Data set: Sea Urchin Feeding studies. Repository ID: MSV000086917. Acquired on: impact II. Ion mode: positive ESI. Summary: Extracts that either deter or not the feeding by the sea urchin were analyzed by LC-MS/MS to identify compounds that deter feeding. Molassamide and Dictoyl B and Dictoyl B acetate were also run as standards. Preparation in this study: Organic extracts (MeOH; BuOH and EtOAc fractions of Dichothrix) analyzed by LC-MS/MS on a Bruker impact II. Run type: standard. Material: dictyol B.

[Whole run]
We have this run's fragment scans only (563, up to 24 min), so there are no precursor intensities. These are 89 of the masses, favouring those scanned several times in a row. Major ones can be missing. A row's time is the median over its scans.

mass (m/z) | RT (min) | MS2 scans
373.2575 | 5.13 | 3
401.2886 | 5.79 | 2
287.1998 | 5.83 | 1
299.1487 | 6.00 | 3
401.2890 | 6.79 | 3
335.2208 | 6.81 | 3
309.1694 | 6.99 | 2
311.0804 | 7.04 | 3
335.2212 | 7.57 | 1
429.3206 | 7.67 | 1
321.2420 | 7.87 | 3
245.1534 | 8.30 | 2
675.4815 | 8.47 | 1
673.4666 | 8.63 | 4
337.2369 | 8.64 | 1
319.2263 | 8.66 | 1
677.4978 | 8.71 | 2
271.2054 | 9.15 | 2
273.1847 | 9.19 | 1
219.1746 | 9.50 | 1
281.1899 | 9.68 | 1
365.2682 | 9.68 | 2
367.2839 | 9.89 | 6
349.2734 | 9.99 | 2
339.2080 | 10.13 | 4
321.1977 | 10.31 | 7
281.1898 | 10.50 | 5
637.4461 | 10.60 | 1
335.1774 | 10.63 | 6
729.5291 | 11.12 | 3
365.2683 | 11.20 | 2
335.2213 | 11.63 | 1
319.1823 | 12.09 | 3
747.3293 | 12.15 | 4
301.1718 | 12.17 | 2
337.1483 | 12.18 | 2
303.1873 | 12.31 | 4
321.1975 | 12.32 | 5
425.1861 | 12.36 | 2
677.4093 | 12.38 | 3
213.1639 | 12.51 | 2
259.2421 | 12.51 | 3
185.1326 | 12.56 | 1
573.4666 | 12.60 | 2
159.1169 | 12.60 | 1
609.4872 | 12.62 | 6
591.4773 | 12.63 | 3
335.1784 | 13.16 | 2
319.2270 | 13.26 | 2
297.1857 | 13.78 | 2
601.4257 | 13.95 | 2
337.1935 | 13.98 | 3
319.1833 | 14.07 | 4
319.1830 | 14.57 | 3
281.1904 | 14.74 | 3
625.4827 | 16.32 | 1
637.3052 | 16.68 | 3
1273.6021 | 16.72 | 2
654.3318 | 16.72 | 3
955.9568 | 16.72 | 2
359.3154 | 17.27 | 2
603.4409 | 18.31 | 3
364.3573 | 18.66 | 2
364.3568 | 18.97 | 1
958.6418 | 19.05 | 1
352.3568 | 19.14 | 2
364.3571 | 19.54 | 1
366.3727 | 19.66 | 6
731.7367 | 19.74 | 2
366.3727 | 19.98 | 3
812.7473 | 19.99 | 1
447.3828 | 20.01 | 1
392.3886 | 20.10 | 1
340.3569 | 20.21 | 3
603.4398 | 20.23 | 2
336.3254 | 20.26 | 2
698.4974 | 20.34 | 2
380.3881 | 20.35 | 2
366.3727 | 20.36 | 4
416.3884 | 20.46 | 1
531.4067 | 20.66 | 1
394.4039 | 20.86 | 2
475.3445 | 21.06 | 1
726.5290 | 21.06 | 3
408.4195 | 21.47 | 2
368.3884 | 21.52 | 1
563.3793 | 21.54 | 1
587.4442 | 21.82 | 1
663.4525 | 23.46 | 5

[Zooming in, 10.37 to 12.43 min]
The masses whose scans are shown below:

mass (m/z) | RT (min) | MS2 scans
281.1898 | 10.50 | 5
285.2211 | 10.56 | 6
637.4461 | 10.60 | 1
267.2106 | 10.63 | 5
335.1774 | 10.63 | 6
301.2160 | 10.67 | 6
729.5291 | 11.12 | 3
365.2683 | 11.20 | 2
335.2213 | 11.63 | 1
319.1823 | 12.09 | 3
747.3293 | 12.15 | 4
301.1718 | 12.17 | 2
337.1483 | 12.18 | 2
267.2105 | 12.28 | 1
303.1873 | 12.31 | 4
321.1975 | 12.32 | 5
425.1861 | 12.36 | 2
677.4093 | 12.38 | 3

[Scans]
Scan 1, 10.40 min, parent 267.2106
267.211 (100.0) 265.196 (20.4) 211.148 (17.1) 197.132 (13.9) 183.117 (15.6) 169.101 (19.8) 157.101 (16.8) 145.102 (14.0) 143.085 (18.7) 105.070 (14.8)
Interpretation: Ion formula C20H27+; adduct and structure open. Confidence 1.00.
Peak formulas, by exact mass:
267.211 C20H27+ (precursor)
105.070 C8H9+ (C12H18 lost)

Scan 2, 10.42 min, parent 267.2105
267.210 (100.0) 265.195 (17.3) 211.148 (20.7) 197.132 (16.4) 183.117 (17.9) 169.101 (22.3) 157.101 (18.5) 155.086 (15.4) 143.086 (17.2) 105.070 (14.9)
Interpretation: Ion formula C20H27+; adduct and structure open. Confidence 1.00.
Peak formulas, by exact mass:
267.210 C20H27+ (precursor)
105.070 C8H9+ (C12H18 lost)

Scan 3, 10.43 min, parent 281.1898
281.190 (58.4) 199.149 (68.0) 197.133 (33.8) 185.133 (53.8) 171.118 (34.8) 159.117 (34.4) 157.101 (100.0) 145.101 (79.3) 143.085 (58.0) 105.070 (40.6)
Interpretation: Ion formula C20H25O+; adduct and structure open. Confidence 1.00.
Peak formulas, by exact mass:
281.190 C20H25O+ (precursor)
105.070 C8H9+ (C12H16O lost)

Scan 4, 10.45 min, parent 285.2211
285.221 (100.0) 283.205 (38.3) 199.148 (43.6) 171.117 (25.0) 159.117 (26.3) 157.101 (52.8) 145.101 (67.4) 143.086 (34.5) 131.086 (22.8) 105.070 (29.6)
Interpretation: Ion formula C20H29O+; adduct and structure open. Confidence 1.00.
Peak formulas, by exact mass:
285.221 C20H29O+ (precursor)
105.070 C8H9+ (C12H20O lost)

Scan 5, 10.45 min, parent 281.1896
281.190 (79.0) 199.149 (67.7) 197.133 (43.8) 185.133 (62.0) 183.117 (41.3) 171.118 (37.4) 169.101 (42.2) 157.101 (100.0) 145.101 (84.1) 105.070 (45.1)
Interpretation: Ion formula C20H25O+; adduct and structure open. Confidence 1.00.
Peak formulas, by exact mass:
281.190 C20H25O+ (precursor)
105.070 C8H9+ (C12H16O lost)

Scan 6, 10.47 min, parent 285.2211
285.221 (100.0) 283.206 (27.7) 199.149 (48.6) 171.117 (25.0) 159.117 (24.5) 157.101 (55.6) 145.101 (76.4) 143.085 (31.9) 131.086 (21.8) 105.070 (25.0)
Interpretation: Ion formula C20H29O+; adduct and structure open. Confidence 1.00.
Peak formulas, by exact mass:
285.221 C20H29O+ (precursor)
105.070 C8H9+ (C12H20O lost)

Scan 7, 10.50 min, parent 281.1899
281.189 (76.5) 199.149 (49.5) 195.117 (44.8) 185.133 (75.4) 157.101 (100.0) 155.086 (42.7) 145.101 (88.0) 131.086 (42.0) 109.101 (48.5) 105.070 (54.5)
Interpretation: Ion formula C20H25O+; adduct and structure open. Confidence 1.00.
Peak formulas, by exact mass:
281.189 C20H25O+ (precursor)
195.117 C15H15+ (C5H10O lost)
109.101 C8H13+ (C12H12O lost)
105.070 C8H9+ (C12H16O lost)

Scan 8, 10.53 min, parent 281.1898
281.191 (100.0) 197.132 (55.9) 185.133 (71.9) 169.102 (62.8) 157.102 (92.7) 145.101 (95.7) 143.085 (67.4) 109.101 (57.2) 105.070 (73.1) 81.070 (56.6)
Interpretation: Ion formula C20H25O+; adduct and structure open. Confidence 1.00.
Peak formulas, by exact mass:
281.191 C20H25O+ (precursor)
109.101 C8H13+ (C12H12O lost)
105.070 C8H9+ (C12H16O lost)
81.070 C6H9+

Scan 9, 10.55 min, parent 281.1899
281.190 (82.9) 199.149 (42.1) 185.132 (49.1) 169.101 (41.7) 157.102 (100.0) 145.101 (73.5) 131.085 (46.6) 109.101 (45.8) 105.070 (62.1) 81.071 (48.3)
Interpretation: Ion formula C20H25O+; adduct and structure open. Confidence 1.00.
Peak formulas, by exact mass:
281.190 C20H25O+ (precursor)
109.101 C8H13+ (C12H12O lost)
105.070 C8H9+ (C12H16O lost)
81.071 C6H9+

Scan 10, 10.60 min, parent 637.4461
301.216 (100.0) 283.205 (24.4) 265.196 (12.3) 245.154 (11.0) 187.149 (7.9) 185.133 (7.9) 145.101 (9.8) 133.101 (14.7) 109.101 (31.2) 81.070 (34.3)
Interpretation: Ion formula C40H61O6+; adduct and structure open. Confidence 0.98.
Peak formulas, by exact mass:
301.216 C20H29O2+
283.205 C20H27O+
265.196 C20H25+
245.154 C16H21O2+
109.101 C8H13+
81.070 C6H9+

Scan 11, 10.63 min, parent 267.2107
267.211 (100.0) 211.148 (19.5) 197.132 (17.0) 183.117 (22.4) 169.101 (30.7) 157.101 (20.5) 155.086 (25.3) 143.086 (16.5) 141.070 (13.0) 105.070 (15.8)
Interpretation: Ion formula C20H27+; adduct and structure open. Confidence 1.00.
Peak formulas, by exact mass:
267.211 C20H27+ (precursor)
141.070 C11H9+ (C9H18 lost)
105.070 C8H9+ (C12H18 lost)

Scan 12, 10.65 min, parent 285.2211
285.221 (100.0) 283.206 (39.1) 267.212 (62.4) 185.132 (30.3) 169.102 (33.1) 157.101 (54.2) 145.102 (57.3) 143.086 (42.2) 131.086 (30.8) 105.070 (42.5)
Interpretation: Ion formula C20H29O+; adduct and structure open. Confidence 1.00.
Peak formulas, by exact mass:
285.221 C20H29O+ (precursor)
267.212 C20H27+ (H2O lost)
105.070 C8H9+ (C12H20O lost)

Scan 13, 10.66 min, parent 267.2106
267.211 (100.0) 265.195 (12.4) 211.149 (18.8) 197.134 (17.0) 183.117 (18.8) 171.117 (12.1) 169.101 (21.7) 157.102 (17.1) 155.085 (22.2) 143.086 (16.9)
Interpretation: Ion formula C20H27+; adduct and structure open. Confidence 1.00.

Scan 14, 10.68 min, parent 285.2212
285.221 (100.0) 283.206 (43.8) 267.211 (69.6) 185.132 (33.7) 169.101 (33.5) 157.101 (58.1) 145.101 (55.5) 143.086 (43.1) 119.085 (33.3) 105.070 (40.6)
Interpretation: Ion formula C20H29O+; adduct and structure open. Confidence 1.00.
Peak formulas, by exact mass:
285.221 C20H29O+ (precursor)
267.211 C20H27+ (H2O lost)
119.085 C9H11+ (C11H18O lost)
105.070 C8H9+ (C12H20O lost)

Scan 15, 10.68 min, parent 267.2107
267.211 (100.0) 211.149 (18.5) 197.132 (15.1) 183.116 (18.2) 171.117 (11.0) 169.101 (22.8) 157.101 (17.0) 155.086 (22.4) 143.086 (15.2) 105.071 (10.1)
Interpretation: Ion formula C20H27+; adduct and structure open. Confidence 1.00.
Peak formulas, by exact mass:
267.211 C20H27+ (precursor)
105.071 C8H9+ (C12H18 lost)

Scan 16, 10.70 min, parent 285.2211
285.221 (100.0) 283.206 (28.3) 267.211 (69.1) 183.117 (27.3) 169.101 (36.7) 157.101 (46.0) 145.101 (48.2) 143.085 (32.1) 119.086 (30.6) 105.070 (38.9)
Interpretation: Ion formula C20H29O+; adduct and structure open. Confidence 1.00.
Peak formulas, by exact mass:
285.221 C20H29O+ (precursor)
267.211 C20H27+ (H2O lost)
119.086 C9H11+ (C11H18O lost)
105.070 C8H9+ (C12H20O lost)

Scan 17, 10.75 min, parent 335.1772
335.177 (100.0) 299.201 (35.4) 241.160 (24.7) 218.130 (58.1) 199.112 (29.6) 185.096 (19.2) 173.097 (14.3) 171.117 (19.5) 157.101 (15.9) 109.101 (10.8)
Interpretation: Mass differences fit HCl to 299.201. Low-mass fragments fit 109.101 C8H13+. Candidate ion formulas, none certain: C20H28ClO2+ 0.21. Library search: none.

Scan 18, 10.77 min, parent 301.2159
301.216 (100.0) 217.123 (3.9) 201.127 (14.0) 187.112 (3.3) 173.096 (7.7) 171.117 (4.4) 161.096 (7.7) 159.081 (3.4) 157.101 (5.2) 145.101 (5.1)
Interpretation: Ion formula C20H29O2+; adduct and structure open. Confidence 1.00.
Peak formulas, by exact mass:
301.216 C20H29O2+ (precursor)
217.123 C14H17O2+ (C6H12 lost)
201.127 C14H17O+ (C6H12O lost)
187.112 C13H15O+ (C7H14O lost)
173.096 C12H13O+ (C8H16O lost)
161.096 C11H13O+ (C9H16O lost)
159.081 C11H11O+ (C9H18O lost)

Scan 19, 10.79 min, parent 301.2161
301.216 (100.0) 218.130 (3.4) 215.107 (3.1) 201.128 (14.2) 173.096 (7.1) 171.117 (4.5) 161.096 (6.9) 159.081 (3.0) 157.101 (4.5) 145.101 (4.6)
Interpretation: Ion formula C20H29O2+; adduct and structure open. Confidence 1.00.
Peak formulas, by exact mass:
301.216 C20H29O2+ (precursor)
218.130 C14H18O2+•
215.107 C14H15O2+ (C6H14 lost)
201.128 C14H17O+ (C6H12O lost)
173.096 C12H13O+ (C8H16O lost)
161.096 C11H13O+ (C9H16O lost)
159.081 C11H11O+ (C9H18O lost)

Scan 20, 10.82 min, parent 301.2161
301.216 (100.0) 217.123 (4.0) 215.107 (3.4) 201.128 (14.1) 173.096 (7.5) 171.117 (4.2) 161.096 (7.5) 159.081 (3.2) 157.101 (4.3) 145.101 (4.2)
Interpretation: Ion formula C20H29O2+; adduct and structure open. Confidence 1.00.
Peak formulas, by exact mass:
301.216 C20H29O2+ (precursor)
217.123 C14H17O2+ (C6H12 lost)
215.107 C14H15O2+ (C6H14 lost)
201.128 C14H17O+ (C6H12O lost)
173.096 C12H13O+ (C8H16O lost)
161.096 C11H13O+ (C9H16O lost)
159.081 C11H11O+ (C9H18O lost)

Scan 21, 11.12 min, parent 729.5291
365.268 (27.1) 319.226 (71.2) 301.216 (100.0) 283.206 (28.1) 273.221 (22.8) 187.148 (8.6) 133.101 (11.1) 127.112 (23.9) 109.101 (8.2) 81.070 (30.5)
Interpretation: Tentative composition C44H73O8+. Confidence 0.59.
Peak formulas, by exact mass:
365.268 C22H37O4+
319.226 C20H31O3+
301.216 C20H29O2+
283.206 C20H27O+
273.221 C19H29O+
127.112 C8H15O+
109.101 C8H13+
81.070 C6H9+

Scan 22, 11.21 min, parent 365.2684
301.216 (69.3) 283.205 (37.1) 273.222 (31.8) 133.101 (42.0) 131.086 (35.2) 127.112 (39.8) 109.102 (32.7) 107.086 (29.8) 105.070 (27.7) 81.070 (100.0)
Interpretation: Ion formula C22H37O4+; adduct and structure open. Confidence 1.00.
Peak formulas, by exact mass:
301.216 C20H29O2+
283.205 C20H27O+
273.222 C19H29O+ (C3H8O3 lost)
127.112 C8H15O+
109.102 C8H13+
107.086 C8H11+
105.070 C8H9+
81.070 C6H9+

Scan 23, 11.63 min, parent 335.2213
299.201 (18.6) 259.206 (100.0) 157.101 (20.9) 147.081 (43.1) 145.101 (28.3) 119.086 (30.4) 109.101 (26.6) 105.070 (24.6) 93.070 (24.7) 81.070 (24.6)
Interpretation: Ion formula C20H31O4+; adduct and structure open. Confidence 0.99.
Peak formulas, by exact mass:
299.201 C20H27O2+ (2 H2O lost)
259.206 C18H27O+ (C2H4O3 lost)
147.081 C10H11O+ (C10H20O3 lost)
119.086 C9H11+
109.101 C8H13+
105.070 C8H9+
93.070 C7H9+
81.070 C6H9+

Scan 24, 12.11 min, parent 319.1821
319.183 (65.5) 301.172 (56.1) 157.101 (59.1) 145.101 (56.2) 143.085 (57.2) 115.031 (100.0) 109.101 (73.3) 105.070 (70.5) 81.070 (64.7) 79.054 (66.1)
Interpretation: Mass differences fit H2O to 301.172. Low-mass fragments fit 109.101 C8H13+, 105.070 C8H9+, 81.070 C6H9+, 79.054 C6H7+. Candidate ion formulas, none certain: C19H28O2P+ 0.62; C20H28ClO+ 0.38. Top candidate: [M+H]+ of C19H27O2P. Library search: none. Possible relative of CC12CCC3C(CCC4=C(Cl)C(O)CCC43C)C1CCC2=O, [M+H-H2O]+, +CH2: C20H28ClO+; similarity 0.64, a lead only.

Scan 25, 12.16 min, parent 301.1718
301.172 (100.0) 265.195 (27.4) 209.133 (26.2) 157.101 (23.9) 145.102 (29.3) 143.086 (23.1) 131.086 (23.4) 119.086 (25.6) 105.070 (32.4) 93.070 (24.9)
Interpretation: Mass differences fit HCl to 265.195. Low-mass fragments fit 119.086 C9H11+, 105.070 C8H9+, 93.070 C7H9+. Formula: undetermined. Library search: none.

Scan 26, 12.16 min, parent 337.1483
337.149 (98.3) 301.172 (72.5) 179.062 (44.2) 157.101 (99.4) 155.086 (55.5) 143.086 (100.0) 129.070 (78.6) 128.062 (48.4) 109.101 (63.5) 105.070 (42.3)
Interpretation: Mass differences fit HCl to 301.172. Low-mass fragments fit 129.070 C10H9+, 109.101 C8H13+, 105.070 C8H9+. Candidate ion formulas, none certain: C18H26ClN2S+ 0.08. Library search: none.

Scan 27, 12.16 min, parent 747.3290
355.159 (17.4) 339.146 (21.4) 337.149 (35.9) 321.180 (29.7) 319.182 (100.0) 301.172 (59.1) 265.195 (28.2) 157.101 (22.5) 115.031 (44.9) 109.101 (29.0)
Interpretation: Low-mass fragments fit 109.101 C8H13+. Formula: undetermined. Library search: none.

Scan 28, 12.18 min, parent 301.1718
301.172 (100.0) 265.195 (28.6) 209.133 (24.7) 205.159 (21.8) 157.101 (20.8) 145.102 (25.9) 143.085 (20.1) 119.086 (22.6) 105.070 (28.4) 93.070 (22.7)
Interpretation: Mass differences fit HCl to 265.195. Low-mass fragments fit 119.086 C9H11+, 105.070 C8H9+, 93.070 C7H9+. Candidate ion formulas, none certain: C20H26Cl+ 0.20. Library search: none.

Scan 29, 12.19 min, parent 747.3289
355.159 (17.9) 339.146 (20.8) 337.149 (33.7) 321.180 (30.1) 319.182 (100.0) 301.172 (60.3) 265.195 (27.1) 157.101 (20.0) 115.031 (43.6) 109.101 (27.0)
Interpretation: Low-mass fragments fit 109.101 C8H13+. Formula: undetermined. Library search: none.

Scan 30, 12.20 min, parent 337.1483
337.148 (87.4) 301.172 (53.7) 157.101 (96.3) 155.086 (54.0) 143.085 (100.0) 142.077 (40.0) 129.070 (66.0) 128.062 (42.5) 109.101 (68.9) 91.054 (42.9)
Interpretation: Mass differences fit HCl to 301.172. Low-mass fragments fit 129.070 C10H9+, 109.101 C8H13+, 91.054 C7H7+. Candidate ion formulas, none certain: C18H26ClN2S+ 0.09. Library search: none.

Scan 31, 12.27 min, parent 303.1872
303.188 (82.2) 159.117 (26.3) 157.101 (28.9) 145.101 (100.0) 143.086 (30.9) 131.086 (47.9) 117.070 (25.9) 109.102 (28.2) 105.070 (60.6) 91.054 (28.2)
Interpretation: Low-mass fragments fit 117.070 C9H9+, 109.102 C8H13+, 105.070 C8H9+, 91.054 C7H7+. Candidate ion formulas, none certain: C20H28Cl+ 0.32. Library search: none.

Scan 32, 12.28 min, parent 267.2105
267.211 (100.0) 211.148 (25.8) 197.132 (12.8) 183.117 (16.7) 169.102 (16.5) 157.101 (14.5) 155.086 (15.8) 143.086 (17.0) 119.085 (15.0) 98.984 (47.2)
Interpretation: Ion formula C20H27+; adduct and structure open. Confidence 0.94.
Peak formulas, by exact mass:
267.211 C20H27+ (precursor)
119.085 C9H11+ (C11H16 lost)

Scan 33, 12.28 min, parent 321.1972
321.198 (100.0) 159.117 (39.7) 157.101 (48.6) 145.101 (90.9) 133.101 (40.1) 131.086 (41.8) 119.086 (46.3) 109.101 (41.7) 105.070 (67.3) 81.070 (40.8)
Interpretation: Low-mass fragments fit 119.086 C9H11+, 109.101 C8H13+, 105.070 C8H9+, 81.070 C6H9+. Candidate ion formulas, none certain: C20H30ClO+ 0.32; C21H25N2O+ 0.12. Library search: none.

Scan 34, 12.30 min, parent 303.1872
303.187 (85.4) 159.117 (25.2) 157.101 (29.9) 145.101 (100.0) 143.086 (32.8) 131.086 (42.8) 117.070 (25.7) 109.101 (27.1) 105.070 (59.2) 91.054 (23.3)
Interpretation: Low-mass fragments fit 117.070 C9H9+, 109.101 C8H13+, 105.070 C8H9+, 91.054 C7H7+. Candidate ion formulas, none certain: C20H28Cl+ 0.34. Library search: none.

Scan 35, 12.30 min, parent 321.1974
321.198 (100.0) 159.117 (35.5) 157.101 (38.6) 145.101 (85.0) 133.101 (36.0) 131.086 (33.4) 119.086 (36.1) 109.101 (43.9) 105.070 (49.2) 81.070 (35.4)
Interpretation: Low-mass fragments fit 119.086 C9H11+, 109.101 C8H13+, 105.070 C8H9+, 81.070 C6H9+. Candidate ion formulas, none certain: C20H30ClO+ 0.33; C21H25N2O+ 0.13. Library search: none.

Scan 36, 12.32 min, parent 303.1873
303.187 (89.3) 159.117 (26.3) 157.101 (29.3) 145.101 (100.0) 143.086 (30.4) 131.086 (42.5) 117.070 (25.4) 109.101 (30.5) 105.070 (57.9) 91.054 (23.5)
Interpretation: Low-mass fragments fit 117.070 C9H9+, 109.101 C8H13+, 105.070 C8H9+, 91.054 C7H7+. Candidate ion formulas, none certain: C20H28Cl+ 0.35. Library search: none.

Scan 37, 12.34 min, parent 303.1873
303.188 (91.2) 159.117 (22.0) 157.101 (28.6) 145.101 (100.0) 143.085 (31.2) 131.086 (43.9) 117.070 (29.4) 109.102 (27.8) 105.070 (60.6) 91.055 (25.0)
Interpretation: Low-mass fragments fit 117.070 C9H9+, 109.102 C8H13+, 105.070 C8H9+, 91.055 C7H7+. Candidate ion formulas, none certain: C20H28Cl+ 0.28. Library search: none.

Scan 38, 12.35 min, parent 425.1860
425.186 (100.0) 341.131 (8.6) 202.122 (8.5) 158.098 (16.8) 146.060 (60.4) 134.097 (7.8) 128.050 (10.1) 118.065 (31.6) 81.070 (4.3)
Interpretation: Tentative composition C27H25N2O3+. Confidence 0.51.
Peak formulas, by exact mass:
425.186 C27H25N2O3+ (precursor)
202.122 C13H16NO+
146.060 C9H8NO+
134.097 C9H12N+
128.050 C9H6N+
118.065 C8H8N+
81.070 C6H9+

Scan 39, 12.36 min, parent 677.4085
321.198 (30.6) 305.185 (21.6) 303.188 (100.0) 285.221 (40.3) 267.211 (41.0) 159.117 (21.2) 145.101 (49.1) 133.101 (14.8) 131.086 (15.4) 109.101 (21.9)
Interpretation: Low-mass fragments fit 109.101 C8H13+. Formula: undetermined. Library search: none.

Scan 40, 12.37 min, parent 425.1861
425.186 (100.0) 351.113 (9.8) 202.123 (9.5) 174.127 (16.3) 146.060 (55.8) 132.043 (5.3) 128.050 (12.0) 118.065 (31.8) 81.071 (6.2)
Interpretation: Tentative composition C27H25N2O3+. Confidence 0.51.
Peak formulas, by exact mass:
425.186 C27H25N2O3+ (precursor)
351.113 C23H15N2O2+ (C4H10O lost)
202.123 C13H16NO+
174.127 C12H16N+
146.060 C9H8NO+
128.050 C9H6N+
118.065 C8H8N+
81.071 C6H9+

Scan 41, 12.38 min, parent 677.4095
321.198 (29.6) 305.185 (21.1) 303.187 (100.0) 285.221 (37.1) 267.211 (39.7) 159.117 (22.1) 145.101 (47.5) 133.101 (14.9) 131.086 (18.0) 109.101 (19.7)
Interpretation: Low-mass fragments fit 109.101 C8H13+. Formula: undetermined. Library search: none.

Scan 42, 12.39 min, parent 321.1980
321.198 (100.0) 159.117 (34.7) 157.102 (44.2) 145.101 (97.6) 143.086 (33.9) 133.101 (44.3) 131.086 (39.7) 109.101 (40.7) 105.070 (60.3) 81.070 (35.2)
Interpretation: Level 4: C20H30ClO+.
Peak formulas, by exact mass:
321.198 C20H30ClO+ (precursor)
109.101 C8H13+
105.070 C8H9+
81.070 C6H9+

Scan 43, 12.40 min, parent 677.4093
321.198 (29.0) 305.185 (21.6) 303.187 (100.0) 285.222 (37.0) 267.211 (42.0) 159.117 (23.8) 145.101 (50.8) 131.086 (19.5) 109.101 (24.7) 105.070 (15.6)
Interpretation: Low-mass fragments fit 109.101 C8H13+, 105.070 C8H9+. Formula: undetermined. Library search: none.

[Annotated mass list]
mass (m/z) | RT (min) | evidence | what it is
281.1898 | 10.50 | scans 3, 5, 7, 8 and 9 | C20H25O+
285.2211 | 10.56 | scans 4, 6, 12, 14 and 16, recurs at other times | C20H29O+ (perhaps background, or a peak's tail)
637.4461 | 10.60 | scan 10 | C40H61O6+
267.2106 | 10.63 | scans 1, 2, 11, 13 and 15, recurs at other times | C20H27+ (perhaps background, or a peak's tail)
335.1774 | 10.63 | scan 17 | unlabelled
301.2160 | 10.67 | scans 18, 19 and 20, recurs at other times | C20H29O2+ (perhaps background, or a peak's tail)
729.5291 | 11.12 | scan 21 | tentatively C44H73O8+
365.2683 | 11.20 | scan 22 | C22H37O4+
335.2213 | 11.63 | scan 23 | C20H31O4+
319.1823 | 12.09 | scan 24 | unlabelled
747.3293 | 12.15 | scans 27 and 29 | unlabelled
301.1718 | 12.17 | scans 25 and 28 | unlabelled
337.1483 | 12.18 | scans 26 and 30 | unlabelled
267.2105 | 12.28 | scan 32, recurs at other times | C20H27+ (perhaps background, or a peak's tail)
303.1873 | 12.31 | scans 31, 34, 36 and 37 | unlabelled
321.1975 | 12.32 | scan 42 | C20H30ClO+
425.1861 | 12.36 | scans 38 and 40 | tentatively C27H25N2O3+
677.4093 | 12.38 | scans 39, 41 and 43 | unlabelled